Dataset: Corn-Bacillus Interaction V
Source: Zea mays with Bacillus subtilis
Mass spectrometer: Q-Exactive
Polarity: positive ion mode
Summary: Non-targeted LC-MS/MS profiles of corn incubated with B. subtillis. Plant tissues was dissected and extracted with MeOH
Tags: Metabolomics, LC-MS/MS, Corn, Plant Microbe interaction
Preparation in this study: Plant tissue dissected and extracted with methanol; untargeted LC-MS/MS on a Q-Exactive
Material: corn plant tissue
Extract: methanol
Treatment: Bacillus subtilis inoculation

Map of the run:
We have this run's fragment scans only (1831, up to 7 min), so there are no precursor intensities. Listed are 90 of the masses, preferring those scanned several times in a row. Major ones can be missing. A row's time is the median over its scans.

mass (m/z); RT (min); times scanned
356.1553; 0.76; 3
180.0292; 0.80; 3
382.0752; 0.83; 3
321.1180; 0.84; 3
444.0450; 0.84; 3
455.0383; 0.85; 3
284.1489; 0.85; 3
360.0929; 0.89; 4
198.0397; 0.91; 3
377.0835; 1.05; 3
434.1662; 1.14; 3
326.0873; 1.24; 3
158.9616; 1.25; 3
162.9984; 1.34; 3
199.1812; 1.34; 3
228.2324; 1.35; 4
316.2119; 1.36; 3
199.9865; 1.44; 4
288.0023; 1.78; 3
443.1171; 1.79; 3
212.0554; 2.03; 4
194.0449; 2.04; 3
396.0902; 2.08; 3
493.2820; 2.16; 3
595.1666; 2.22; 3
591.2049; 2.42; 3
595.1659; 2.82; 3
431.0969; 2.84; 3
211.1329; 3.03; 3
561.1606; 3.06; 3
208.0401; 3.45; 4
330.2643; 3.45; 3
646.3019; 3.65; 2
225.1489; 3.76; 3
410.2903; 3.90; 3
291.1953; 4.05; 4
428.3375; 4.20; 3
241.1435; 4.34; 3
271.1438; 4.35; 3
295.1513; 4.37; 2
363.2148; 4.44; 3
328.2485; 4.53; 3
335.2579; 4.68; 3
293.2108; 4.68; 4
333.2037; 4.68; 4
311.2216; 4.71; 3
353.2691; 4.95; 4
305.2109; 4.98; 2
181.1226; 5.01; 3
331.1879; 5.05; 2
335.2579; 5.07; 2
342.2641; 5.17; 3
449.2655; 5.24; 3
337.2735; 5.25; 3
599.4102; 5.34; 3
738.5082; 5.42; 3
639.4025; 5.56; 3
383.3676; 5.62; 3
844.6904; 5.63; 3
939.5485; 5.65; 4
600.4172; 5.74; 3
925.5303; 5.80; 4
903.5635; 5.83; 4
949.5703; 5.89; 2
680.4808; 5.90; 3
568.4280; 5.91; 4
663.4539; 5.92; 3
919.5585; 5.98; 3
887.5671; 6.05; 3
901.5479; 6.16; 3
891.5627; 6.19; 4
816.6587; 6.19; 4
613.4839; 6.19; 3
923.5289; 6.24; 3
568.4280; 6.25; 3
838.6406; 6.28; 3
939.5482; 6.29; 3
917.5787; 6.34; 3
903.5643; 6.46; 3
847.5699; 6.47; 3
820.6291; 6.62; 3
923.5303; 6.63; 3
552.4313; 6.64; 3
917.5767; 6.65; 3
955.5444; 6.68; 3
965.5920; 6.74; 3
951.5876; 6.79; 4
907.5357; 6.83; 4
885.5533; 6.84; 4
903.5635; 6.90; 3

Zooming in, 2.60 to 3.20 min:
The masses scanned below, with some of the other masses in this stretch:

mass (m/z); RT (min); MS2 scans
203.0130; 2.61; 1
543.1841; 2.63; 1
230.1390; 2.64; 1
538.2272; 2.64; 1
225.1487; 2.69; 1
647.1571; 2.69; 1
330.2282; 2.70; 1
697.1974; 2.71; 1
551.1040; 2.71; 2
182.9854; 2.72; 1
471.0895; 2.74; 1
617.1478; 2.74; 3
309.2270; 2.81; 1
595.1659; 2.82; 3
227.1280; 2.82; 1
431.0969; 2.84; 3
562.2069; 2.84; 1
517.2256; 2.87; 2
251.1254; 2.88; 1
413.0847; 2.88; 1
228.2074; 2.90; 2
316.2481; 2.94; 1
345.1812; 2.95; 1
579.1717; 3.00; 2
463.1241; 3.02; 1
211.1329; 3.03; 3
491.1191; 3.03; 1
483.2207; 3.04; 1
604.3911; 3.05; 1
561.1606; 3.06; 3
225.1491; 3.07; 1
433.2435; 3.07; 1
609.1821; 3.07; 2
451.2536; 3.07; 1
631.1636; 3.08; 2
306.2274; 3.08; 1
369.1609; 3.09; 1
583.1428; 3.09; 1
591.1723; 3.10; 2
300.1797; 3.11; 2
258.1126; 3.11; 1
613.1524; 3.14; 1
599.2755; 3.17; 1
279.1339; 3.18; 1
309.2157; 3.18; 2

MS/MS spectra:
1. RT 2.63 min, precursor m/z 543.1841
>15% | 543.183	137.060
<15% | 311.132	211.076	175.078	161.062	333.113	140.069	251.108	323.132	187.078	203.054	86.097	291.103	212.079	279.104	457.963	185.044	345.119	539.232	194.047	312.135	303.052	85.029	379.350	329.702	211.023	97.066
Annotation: Fragments with one fitting formula: 97.066 C6H9O+, 86.097 C5H12N+, 85.029 C4H5O2+.

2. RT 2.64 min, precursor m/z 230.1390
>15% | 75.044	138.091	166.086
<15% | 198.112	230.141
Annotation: Ion C11H20NO4+, likely [M+H]+ of C11H19NO4; structure open.
Peak formulas, by exact mass:
  230.141 C11H20NO4+ precursor
  198.112 C10H16NO3+ (loss of CH4O)
  166.086 C9H12NO2+
  138.091 C8H12NO+ (loss of C3H8O3)
  75.044 C3H7O2+

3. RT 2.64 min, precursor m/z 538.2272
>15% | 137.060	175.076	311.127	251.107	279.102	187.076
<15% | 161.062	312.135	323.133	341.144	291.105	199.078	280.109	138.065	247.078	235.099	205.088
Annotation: C26H32O11, [M+NH4]+: Dehydrodiconiferyl alcohol 4-O-beta-D-glucopyranoside or an isomer (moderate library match). COc1cc(C2Oc3c(OC)cc(C=CCO)cc3C2CO)ccc1OC1OC(CO)C(O)C(O)C1O.
Peak formulas, by exact mass:
  341.144 C13H25O10+
  323.133 C13H23O9+
  311.127 C19H19O4+
  279.102 C18H15O3+
  251.107 C17H15O2+
  187.076 C12H11O2+
  175.076 C11H11O2+
  137.060 C8H9O2+

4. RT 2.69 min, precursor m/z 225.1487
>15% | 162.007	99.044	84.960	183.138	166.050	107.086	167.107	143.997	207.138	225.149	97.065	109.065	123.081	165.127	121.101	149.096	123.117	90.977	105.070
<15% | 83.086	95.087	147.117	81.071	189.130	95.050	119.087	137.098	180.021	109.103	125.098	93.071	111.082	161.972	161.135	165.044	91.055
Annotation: Ion C13H21O3+, likely [M+H]+ of C13H20O3; structure open.
Peak formulas, by exact mass:
  225.149 C13H21O3+ precursor
  207.138 C13H19O2+ (loss of H2O)
  183.138 C11H19O2+ (loss of C2H2O)
  167.107 C10H15O2+ (loss of C3H6O)
  165.127 C11H17O+ (loss of C2H4O2)
  149.096 C10H13O+ (loss of C3H8O2)
  147.117 C11H15+ (loss of C2H6O3)
  123.117 C9H15+
  123.081 C8H11O+
  121.101 C9H13+
  109.065 C7H9O+
  107.086 C8H11+
  105.070 C8H9+
  99.044 C5H7O2+
  97.065 C6H9O+
  95.087 C7H11+
  95.050 C6H7O+
  93.071 C7H9+
  91.055 C7H7+
  83.086 C6H11+
  81.071 C6H9+

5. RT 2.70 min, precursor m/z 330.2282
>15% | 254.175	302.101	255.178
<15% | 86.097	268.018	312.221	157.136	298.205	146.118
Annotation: Ion formula probably C17H32NO5+. A better scan would help confirm this.
Peak formulas, by exact mass:
  254.175 C14H24NO3+ (loss of C3H8O2)

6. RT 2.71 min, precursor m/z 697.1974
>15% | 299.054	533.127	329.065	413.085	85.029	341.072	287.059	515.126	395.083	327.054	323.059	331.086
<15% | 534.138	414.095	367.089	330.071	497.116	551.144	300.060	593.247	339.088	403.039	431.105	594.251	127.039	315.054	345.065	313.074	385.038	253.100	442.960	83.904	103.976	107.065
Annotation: Ion formula probably C31H37O18+.
Peak formulas, by exact mass:
  534.138 C25H26O13+•
  533.127 C25H25O13+
  515.126 C18H27O17+
  497.116 C18H25O16+
  431.105 C14H23O15+
  395.083 C14H19O13+
  367.089 C13H19O12+
  345.065 C10H17O13+
  341.072 C11H17O12+
  329.065 C17H13O7+
  299.054 C16H11O6+
  127.039 C6H7O3+
  85.029 C4H5O2+

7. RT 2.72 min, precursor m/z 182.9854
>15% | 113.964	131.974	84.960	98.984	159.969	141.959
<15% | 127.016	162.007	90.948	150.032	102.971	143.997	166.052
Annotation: Likely inorganic or metal-containing ion.

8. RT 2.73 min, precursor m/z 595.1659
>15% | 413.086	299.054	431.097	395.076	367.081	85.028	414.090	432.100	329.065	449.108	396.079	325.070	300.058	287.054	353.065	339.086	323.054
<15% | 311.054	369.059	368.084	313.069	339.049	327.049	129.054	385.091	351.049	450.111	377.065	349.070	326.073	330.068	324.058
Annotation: Ion formula C27H31O15+; adduct and structure open.
Peak formulas, by exact mass:
  449.108 C21H21O11+
  431.097 C21H19O10+
  413.086 C21H17O9+
  385.091 C20H17O8+
  369.059 C19H13O8+
  367.081 C20H15O7+
  353.065 C19H13O7+
  339.086 C19H15O6+
  339.049 C18H11O7+
  329.065 C17H13O7+
  327.049 C17H11O7+
  325.070 C18H13O6+
  323.054 C18H11O6+
  311.054 C17H11O6+
  299.054 C16H11O6+
  287.054 C15H11O6+
  129.054 C6H9O3+
  85.028 C4H5O2+

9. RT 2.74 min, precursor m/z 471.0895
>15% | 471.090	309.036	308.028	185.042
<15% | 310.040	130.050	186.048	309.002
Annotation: Ion formula C21H20NaO11+; adduct and structure open. Possibly formed in the source.

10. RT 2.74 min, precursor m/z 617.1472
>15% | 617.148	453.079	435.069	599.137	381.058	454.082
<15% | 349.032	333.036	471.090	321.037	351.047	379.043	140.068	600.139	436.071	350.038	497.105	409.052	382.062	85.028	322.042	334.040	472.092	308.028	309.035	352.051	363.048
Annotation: Likely 2''-O-rhamnosylisoorietin, CC1OC(OC2C(c3c(O)cc4oc(-c5ccc(O)c(O)c5)cc(=O)c4c3O)OC(CO)C(O)C2O)C(O)C(O)C1O or a close isomer (C27H30O15, [M+Na]+).
Peak formulas, by exact mass:
  617.148 C27H30NaO15+ precursor
  599.137 C27H28NaO14+ (loss of H2O)
  497.105 C23H22NaO11+
  471.090 C21H20NaO11+
  453.079 C21H18NaO10+
  435.069 C21H16NaO9+
  409.052 C19H14NaO9+
  381.058 C18H14NaO8+
  379.043 C18H12NaO8+
  363.048 C18H12NaO7+
  351.047 C17H12NaO7+
  349.032 C17H10NaO7+
  333.036 C17H10NaO6+
  321.037 C16H10NaO6+
  85.028 C4H5O2+
Structure candidates for C27H30O15 [M+Na]+, most likely first:
  2''-O-rhamnosylisoorietin, CC1OC(OC2C(c3c(O)cc4oc(-c5ccc(O)c(O)c5)cc(=O)c4c3O)OC(CO)C(O)C2O)C(O)C(O)C1O (0.33)
  Orientin 2''-O-rhamnoside, CC1OC(OC2C(c3c(O)cc(O)c4c(=O)cc(-c5ccc(O)c(O)c5)oc34)OC(CO)C(O)C2O)C(O)C(O)C1O (0.04)
  something else (0.63)

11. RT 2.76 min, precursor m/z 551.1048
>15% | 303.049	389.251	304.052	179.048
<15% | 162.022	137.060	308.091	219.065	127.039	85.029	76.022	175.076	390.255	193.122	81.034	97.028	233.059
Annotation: Tentative: Quercetin 3-O-malonylglucoside (C24H22O15, [M+H]+), O=C(O)CC(=O)OCC1OC(Oc2c(-c3ccc(O)c(O)c3)oc3cc(O)cc(O)c3c2=O)C(O)C(O)C1O, or a close isomer.
Peak formulas, by exact mass:
  303.049 C15H11O7+
  127.039 C6H7O3+
  97.028 C5H5O2+
  85.029 C4H5O2+
  81.034 C5H5O+

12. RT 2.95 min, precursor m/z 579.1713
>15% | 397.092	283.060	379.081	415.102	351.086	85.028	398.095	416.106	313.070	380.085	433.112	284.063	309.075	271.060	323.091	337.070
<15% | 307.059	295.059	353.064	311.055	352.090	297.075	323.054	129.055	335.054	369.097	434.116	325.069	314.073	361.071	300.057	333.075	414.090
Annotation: [M+H]+ of C27H30O14. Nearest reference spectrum isovitexin 2''-O-rhamnoside, CC1OC(OC2C(c3c(O)cc4oc(-c5ccc(O)cc5)cc(=O)c4c3O)OC(CO)C(O)C2O)C(O)C(O)C1O; the fit is partial, so an isomer is as likely. The spectrum does not separate it from Vitexin-2''-O-rhamnoside (CC1OC(OC2C(c3c(O)cc(O)c4c(=O)cc(-c5ccc(O)cc5)oc34)OC(CO)C(O)C2O)C(O)C(O)C1O). (Phenylpropanoids and polyketides > Flavonoids).
Peak formulas, by exact mass:
  433.112 C21H21O10+
  415.102 C21H19O9+
  397.092 C21H17O8+
  351.086 C20H15O6+
  337.070 C19H13O6+
  323.091 C19H15O5+
  313.070 C17H13O6+
  309.075 C18H13O5+
  307.059 C18H11O5+
  297.075 C17H13O5+
  295.059 C17H11O5+
  283.060 C16H11O5+
  271.060 C15H11O5+
  129.055 C6H9O3+
  85.028 C4H5O2+

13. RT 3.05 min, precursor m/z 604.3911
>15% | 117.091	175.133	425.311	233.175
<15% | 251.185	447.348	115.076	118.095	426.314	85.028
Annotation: Ion C27H58NO13+, likely [M+NH4]+ of C27H54O13; structure open.
Peak formulas, by exact mass:
  425.311 C21H45O8+
  251.185 C12H27O5+
  233.175 C12H25O4+
  175.133 C9H19O3+
  117.091 C6H13O2+
  115.076 C6H11O2+
  85.028 C4H5O2+
Structure candidates for C27H54O13 [M+NH4]+, most likely first:
  CC(O)COC(C)COC(C)COC(C)COC(C)COC(C)COC(C)COC1OC(CO)C(O)C(O)C1O (in silico) (0.14)
  CC(CO)OCC(C)OCC(C)OCC(C)OCC(C)OCC(C)OCC(C)OC1OC(CO)C(O)C(O)C1O (in silico) (0.04)
  something else (0.82)

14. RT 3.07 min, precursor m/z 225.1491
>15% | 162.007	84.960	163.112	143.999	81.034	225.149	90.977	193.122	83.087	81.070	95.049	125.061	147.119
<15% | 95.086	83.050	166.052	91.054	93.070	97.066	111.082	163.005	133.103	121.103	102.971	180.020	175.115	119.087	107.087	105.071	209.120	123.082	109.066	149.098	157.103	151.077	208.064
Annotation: Ion formula probably C13H21O3+. A better scan would help confirm this. Some main peaks are unassigned, so the spectrum may be mixed.

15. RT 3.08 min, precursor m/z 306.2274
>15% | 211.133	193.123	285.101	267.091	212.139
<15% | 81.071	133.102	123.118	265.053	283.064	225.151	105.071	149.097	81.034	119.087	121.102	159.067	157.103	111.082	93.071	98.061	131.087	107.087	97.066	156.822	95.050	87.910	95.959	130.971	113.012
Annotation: Fragments with one fitting formula: 105.071 C8H9+, 93.071 C7H9+, 81.071 C6H9+.

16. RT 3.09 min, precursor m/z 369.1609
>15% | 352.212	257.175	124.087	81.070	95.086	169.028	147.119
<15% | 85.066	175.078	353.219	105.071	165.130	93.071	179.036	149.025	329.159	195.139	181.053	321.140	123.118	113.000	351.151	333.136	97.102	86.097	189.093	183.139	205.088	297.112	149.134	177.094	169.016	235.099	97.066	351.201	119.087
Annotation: Fragments with one fitting formula: 124.087 C6H10N3+, 97.102 C7H13+, 95.086 C7H11+, 86.097 C5H12N+, 85.066 C5H9O+, 81.070 C6H9+.

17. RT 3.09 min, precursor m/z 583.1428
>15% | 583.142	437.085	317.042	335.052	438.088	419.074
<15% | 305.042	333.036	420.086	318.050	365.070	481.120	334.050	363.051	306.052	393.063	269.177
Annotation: Ion C27H28NaO13+, likely [M+Na]+ of C27H28O13; structure open. Likely class: Flavonoids.
Peak formulas, by exact mass:
  583.142 C27H28NaO13+ precursor
  437.085 C21H18NaO9+
  419.074 C21H16NaO8+
  393.063 C12H18NaO13+
  365.070 C11H18NaO12+
  363.051 C20H11O7+
  335.052 C17H12NaO6+
  333.036 C17H10NaO6+
  318.050 C17H11NaO5+•
  317.042 C17H10NaO5+
  305.042 C16H10NaO5+
Structure candidates for C27H28O13 [M+Na]+, most likely first:
  Apimaysin, CC1OC(c2c(O)cc3oc(-c4ccc(O)cc4)cc(=O)c3c2O)C(OC2OC(C)C(O)C(O)C2O)C(O)C1=O (0.28)
  CC1OC(c2c(O)cc(O)c3c(=O)cc(-c4ccc(O)cc4)oc23)C(OC2OC(C)C(O)C(O)C2O)C(O)C1=O (in silico) (0.06)
  something else (0.66)

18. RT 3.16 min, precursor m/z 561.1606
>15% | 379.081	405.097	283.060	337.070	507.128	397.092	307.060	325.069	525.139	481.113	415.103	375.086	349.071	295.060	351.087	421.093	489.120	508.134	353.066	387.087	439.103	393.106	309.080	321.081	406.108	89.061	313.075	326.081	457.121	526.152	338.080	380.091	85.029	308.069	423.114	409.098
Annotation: This mass peaks at the same time as that of scan 12, and together they fit one molecule, C27H30O14, as [M+H]+ there and [M+H-H2O]+ here. Without that clue: Likely cassiaoccidentalin A, CC1OC(c2c(O)cc3oc(-c4ccc(O)cc4)cc(=O)c3c2O)C(OC2OC(C)C(O)C(O)C2O)C(=O)C1O or a close isomer (C27H28O13, [M+H]+).
Peak formulas, by exact mass:
  525.139 C27H25O11+ (loss of 2 H2O)
  507.128 C27H23O10+ (loss of 3 H2O)
  489.120 C27H21O9+
  481.113 C25H21O10+
  439.103 C23H19O9+
  423.114 C16H23O13+
  415.103 C21H19O9+
  409.098 C15H21O13+
  397.092 C21H17O8+
  379.081 C21H15O7+
  353.066 C19H13O7+
  351.087 C20H15O6+
  349.071 C20H13O6+
  338.080 C19H14O6+•
  337.070 C19H13O6+
  325.069 C18H13O6+
  321.081 C12H17O10+
  308.069 C18H12O5+•
  307.060 C18H11O5+
  295.060 C17H11O5+
  283.060 C16H11O5+
  89.061 C4H9O2+
  85.029 C4H5O2+

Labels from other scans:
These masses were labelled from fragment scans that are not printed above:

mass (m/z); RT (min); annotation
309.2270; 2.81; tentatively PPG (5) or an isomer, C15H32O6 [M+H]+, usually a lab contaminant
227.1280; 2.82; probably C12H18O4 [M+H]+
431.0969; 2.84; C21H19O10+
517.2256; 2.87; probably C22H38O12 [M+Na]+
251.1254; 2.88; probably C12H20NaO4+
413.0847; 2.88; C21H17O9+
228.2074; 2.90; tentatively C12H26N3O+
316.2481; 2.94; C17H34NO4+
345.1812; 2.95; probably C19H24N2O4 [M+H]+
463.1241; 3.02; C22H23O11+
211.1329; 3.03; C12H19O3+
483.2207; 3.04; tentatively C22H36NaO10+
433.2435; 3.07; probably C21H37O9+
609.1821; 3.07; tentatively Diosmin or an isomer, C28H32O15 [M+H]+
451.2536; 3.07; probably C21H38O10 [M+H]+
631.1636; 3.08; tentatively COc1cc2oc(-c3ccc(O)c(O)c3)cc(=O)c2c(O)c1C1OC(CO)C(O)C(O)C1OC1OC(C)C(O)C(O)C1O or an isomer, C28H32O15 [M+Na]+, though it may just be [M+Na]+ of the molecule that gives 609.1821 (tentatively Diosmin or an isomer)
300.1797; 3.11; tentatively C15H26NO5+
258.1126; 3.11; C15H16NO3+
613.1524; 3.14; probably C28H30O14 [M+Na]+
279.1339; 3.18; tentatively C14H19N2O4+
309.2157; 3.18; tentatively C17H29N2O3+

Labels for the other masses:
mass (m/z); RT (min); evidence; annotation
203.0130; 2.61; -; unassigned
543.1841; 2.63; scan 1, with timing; probably [M+Na]+ of the molecule that gives 538.2272 (C26H32O11)
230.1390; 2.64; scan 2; probably C11H19NO4 [M+H]+
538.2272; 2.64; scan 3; tentatively Dehydrodiconiferyl alcohol 4-O-beta-D-glucopyranoside or an isomer, C26H32O11 [M+NH4]+
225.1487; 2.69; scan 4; probably C13H20O3 [M+H]+
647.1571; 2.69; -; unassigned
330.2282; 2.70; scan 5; tentatively C17H32NO5+
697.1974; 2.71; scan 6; tentatively C31H37O18+
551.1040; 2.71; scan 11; tentatively Quercetin 3-O-malonylglucoside or an isomer, C24H22O15 [M+H]+
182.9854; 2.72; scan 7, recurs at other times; probably an inorganic or metal-containing ion (perhaps background, or a peak's tail)
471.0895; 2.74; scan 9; probably C21H20NaO11+
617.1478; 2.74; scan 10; likely 2''-O-rhamnosylisoorietin or an isomer, C27H30O15 [M+Na]+
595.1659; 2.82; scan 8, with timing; probably [M+H]+ of the molecule that gives 617.1478 (likely 2''-O-rhamnosylisoorietin or an isomer)
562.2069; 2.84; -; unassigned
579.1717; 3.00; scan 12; tentatively isovitexin 2''-O-rhamnoside or an isomer, C27H30O14 [M+H]+
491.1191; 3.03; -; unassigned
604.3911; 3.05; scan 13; probably C27H54O13 [M+NH4]+
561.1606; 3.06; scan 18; likely cassiaoccidentalin A or an isomer, C27H28O13 [M+H]+
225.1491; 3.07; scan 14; tentatively C13H21O3+ (the spectrum may be mixed)
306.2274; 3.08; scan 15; unassigned
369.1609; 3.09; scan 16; unassigned
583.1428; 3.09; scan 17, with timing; probably [M+Na]+ of the molecule that gives 561.1606 (likely cassiaoccidentalin A or an isomer)
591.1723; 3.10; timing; probably [M+H-H2O]+ of the molecule that gives 609.1821 (tentatively Diosmin or an isomer)
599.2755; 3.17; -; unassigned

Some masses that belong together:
- At 2.64 min, 2 masses probably come from one molecule, tentatively Dehydrodiconiferyl alcohol 4-O-beta-D-glucopyranoside or an isomer (C26H32O11): 538.2272 [M+NH4]+ and 543.1841 [M+Na]+.
- At 2.74 min, 2 masses probably come from one molecule, likely 2''-O-rhamnosylisoorietin or an isomer (C27H30O15): 617.1478 [M+Na]+ and 595.1659 [M+H]+.
- At 3.06 min, 2 masses probably come from one molecule, likely cassiaoccidentalin A or an isomer (C27H28O13): 561.1606 [M+H]+ and 583.1428 [M+Na]+.
- At 3.07 min, 2 masses probably come from one molecule, tentatively Diosmin or an isomer (C28H32O15): 609.1821 [M+H]+ and 591.1723 [M+H-H2O]+.